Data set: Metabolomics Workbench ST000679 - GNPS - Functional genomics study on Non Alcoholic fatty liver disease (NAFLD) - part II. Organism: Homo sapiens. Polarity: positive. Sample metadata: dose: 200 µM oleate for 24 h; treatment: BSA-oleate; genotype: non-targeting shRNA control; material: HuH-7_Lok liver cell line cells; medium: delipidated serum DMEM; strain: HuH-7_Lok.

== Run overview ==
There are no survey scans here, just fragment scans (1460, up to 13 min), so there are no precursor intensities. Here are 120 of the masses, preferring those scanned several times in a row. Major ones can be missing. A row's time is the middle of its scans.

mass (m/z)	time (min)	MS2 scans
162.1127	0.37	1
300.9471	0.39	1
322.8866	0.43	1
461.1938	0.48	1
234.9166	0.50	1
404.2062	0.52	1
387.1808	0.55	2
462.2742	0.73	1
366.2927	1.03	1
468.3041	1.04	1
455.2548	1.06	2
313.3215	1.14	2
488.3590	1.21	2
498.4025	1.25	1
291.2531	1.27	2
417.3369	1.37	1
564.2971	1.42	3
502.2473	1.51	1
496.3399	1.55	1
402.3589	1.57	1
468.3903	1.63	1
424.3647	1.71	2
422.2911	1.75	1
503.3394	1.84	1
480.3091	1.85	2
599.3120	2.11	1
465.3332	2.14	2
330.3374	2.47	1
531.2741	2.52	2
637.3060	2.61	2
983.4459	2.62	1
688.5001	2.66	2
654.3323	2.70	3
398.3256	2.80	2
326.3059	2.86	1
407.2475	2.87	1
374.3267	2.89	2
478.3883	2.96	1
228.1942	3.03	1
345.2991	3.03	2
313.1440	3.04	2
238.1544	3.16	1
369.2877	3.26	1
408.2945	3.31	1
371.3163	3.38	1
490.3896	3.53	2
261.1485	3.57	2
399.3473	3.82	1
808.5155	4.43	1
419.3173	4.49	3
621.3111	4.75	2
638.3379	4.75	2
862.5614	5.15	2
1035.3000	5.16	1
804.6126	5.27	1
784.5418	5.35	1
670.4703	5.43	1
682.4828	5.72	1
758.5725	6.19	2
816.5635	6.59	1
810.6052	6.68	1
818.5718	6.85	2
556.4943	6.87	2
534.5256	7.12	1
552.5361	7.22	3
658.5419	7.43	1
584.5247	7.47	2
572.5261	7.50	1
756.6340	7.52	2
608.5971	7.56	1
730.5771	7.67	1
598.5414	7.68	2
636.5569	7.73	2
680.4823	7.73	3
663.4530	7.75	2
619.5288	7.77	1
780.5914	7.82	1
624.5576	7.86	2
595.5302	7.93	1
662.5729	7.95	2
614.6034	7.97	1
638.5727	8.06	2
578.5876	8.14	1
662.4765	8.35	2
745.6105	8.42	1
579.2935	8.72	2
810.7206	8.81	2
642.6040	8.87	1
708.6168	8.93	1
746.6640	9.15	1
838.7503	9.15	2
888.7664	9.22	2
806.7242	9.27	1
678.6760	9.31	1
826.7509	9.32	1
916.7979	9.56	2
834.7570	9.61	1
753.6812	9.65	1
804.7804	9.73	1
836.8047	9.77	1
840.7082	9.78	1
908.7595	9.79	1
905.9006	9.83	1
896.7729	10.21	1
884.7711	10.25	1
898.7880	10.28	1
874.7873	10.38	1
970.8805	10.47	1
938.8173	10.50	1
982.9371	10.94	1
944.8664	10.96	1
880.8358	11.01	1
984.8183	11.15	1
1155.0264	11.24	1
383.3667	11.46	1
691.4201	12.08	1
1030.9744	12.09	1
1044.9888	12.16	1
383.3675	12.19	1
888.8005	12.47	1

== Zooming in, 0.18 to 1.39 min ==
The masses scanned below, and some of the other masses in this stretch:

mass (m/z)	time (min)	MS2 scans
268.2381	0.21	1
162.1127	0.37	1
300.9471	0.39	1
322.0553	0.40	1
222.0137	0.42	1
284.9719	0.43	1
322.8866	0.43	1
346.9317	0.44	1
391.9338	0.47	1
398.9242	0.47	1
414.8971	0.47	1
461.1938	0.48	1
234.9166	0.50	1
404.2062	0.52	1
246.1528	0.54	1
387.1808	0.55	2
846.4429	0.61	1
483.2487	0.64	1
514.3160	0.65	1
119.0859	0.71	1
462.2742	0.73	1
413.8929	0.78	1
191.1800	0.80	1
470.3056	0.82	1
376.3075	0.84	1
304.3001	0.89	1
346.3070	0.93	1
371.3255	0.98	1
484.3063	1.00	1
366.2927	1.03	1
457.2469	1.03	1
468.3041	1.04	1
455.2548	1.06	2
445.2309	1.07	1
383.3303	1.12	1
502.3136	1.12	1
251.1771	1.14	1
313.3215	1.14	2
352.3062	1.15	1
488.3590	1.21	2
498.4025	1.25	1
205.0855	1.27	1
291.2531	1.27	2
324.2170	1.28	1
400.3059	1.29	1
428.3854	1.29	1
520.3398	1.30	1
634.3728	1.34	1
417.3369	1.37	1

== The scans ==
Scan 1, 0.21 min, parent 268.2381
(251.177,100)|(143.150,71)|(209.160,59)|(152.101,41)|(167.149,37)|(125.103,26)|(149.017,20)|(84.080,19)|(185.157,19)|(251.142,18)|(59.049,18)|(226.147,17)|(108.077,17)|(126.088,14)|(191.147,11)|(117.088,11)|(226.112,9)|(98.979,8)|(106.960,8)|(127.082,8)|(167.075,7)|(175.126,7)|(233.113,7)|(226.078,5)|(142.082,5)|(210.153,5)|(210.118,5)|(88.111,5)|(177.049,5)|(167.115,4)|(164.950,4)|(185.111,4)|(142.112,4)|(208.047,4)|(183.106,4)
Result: Low-mass fragments fit 84.080 C5H10N+, 59.049 C3H7O+. Often a marker: 84.080 (lysine or pipecolate immonium); isomers are possible.

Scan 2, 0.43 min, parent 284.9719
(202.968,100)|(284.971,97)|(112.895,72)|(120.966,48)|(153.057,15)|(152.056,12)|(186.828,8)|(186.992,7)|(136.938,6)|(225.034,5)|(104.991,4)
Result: Likely inorganic or metal-containing ion.

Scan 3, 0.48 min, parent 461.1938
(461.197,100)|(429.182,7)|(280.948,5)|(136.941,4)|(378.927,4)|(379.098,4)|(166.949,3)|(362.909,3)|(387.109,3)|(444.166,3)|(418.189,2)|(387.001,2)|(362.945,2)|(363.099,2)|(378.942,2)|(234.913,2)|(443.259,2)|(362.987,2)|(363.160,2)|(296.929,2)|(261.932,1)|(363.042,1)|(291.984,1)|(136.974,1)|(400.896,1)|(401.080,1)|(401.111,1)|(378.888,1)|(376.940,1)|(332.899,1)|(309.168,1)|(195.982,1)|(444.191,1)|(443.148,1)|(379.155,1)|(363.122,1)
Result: Precursor loses NH3 to 444.166, HNCO to 418.189.

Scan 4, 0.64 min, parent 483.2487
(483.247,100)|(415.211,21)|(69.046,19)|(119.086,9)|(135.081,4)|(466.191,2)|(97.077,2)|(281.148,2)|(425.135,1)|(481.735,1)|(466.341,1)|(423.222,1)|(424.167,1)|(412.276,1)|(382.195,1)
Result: Low-mass fragments fit 135.081 C9H11O+, 119.086 C9H11+, 97.077 C5H9N2+.

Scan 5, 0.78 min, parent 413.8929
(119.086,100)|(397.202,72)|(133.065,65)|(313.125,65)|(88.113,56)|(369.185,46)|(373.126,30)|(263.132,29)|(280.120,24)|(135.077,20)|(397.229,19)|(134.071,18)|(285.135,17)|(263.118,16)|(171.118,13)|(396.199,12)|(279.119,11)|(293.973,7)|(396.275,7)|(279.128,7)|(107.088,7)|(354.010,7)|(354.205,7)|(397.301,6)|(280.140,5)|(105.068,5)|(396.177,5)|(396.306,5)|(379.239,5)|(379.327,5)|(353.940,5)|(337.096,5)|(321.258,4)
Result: Low-mass fragments fit 171.118 C13H15+, 134.071 C7H8N3+, 119.086 C9H11+, 88.113 C5H14N+.

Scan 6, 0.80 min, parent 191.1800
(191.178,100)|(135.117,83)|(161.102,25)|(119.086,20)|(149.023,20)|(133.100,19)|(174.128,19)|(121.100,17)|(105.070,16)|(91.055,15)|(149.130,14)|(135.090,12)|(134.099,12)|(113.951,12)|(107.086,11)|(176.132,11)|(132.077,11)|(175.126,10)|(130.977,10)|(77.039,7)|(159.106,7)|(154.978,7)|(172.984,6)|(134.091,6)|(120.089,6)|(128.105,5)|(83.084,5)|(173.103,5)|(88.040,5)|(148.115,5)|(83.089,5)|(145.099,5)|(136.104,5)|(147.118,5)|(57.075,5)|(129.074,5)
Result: Ion formula C14H23+; adduct and structure open.

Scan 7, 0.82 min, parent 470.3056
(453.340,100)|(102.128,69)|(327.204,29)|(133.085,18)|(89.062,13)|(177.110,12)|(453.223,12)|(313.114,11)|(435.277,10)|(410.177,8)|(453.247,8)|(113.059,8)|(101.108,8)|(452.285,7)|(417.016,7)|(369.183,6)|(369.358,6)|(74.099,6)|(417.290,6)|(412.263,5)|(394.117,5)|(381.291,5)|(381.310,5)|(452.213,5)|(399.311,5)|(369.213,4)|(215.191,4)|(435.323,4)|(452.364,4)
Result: Low-mass fragments fit 102.128 C6H16N+, 101.108 C5H13N2+.

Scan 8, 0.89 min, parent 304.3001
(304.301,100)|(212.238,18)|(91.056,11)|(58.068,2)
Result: Ion formula C21H38N+; adduct and structure open. This scan alone may not settle the call.
Peak assignments:
  212.238 = C14H30N+
  304.301 = C21H38N+ precursor

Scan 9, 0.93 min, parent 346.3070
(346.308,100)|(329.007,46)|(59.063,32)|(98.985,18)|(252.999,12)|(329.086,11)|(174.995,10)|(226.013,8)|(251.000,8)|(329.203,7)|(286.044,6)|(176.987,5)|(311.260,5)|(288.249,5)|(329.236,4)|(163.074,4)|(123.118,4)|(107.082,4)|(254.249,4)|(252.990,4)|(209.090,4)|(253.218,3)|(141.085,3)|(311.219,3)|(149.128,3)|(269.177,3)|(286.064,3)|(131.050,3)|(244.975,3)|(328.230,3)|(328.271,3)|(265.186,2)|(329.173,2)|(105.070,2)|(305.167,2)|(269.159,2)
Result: Low-mass fragments fit 149.128 C6H17N2O2+, 123.118 C9H15+.

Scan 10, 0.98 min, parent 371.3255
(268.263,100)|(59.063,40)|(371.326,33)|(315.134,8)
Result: Ion formula probably C21H43N2O3+.
Peak assignments:
  268.263 = C17H34NO+
  371.326 = C21H43N2O3+ precursor

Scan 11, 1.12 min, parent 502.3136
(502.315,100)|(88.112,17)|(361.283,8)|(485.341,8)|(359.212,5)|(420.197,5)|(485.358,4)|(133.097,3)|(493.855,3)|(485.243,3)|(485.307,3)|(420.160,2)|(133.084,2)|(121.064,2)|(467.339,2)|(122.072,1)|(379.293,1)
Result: Low-mass fragments fit 133.097 C5H13N2O2+, 88.112 C5H14N+.

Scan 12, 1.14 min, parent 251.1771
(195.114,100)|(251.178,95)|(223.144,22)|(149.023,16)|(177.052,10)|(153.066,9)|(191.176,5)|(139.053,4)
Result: Precursor loses C2H4 to 223.144, C4H8 to 195.114. Formula candidates: C14H23N2O2+ 0.11.

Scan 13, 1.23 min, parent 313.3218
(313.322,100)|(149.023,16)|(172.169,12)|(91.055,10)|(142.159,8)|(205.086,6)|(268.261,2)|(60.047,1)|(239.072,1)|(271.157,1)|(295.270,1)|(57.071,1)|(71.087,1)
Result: Likely formula C19H40N2O ([M+H]+, ion C19H41N2O+).
Peak assignments:
  57.071 = C4H9+
  91.055 = C7H7+
  142.159 = C9H20N+
  172.169 = C10H22NO+
  313.322 = C19H41N2O+ precursor

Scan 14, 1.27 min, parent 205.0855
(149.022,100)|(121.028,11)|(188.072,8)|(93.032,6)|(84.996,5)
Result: Ion formula probably C12H13O3+. This scan alone may not settle the call.

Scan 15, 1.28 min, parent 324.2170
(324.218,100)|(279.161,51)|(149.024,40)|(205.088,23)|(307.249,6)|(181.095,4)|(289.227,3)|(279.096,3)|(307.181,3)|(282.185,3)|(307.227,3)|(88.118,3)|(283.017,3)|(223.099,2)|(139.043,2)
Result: Ion formula C18H30NO4+; adduct and structure open. This scan alone may not settle the call.

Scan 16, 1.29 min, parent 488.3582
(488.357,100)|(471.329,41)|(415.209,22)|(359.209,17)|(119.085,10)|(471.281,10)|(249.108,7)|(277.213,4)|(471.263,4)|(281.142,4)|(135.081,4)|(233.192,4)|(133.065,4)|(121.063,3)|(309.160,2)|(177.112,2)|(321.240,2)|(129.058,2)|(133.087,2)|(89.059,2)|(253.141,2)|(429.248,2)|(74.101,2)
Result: Ion formula C26H50NO7+; adduct and structure open. This scan alone may not settle the call.

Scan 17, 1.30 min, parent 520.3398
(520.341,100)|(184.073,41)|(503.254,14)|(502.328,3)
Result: [M+H]+ of LPC 18:2, C26H50NO7P (rule-based lipid annotation). Double-bond position and branching are not determined.
Peak assignments:
  184.073 = C5H15NO4P+
  502.328 = C26H49NO6P+
  520.341 = C26H51NO7P+ precursor

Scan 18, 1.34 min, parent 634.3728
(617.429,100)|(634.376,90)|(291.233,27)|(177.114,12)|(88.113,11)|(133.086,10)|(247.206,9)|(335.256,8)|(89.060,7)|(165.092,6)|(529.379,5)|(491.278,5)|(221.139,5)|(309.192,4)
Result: Low-mass fragments fit 89.060 C4H9O2+, 88.113 C5H14N+.

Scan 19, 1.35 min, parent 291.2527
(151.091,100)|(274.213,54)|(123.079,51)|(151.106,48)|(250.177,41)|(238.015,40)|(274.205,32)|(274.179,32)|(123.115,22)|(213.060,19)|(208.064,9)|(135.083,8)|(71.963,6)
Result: Ion formula probably C16H35O4+. This scan alone may not settle the call.

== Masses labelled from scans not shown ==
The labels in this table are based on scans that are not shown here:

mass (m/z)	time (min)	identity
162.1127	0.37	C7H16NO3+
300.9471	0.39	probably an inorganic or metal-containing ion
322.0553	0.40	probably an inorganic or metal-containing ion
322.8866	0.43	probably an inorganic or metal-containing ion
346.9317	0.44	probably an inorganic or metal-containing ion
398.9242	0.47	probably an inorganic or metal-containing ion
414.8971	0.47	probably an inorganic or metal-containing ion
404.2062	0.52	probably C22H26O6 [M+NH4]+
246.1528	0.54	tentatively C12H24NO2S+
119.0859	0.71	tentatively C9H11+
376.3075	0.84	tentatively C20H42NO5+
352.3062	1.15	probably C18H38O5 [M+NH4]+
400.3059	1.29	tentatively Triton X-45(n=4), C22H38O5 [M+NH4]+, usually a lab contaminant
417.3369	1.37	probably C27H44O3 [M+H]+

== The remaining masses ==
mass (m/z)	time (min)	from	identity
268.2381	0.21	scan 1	unknown
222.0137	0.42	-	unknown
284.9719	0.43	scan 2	probably an inorganic or metal-containing ion
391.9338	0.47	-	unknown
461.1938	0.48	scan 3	unknown
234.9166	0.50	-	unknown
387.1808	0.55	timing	probably [M+H]+ of the molecule that gives 404.2062 (C22H26O6)
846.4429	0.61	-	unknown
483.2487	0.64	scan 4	unknown
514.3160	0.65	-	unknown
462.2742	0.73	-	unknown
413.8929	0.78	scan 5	unknown
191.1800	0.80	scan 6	probably C14H23+
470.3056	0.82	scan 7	unknown
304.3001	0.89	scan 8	probably C21H38N+
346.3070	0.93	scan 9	unknown
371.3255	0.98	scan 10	tentatively C21H43N2O3+
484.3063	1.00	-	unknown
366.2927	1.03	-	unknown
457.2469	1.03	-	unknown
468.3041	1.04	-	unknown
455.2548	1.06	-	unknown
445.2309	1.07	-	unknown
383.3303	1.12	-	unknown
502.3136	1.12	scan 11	unknown
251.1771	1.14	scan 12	unknown
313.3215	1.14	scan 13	probably C19H40N2O [M+H]+
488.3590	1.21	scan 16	probably C26H50NO7+
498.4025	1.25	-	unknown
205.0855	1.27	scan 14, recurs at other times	tentatively C12H13O3+ (perhaps background, or a peak's tail)
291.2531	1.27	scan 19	tentatively C16H35O4+
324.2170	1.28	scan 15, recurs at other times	probably C18H30NO4+ (perhaps background, or a peak's tail)
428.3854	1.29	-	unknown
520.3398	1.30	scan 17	LPC 18:2, C26H50NO7P [M+H]+
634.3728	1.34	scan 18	unknown

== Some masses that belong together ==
- At 0.52 min, 2 masses probably come from one molecule, C22H26O6: 404.2062 [M+NH4]+ and 387.1808 [M+H]+.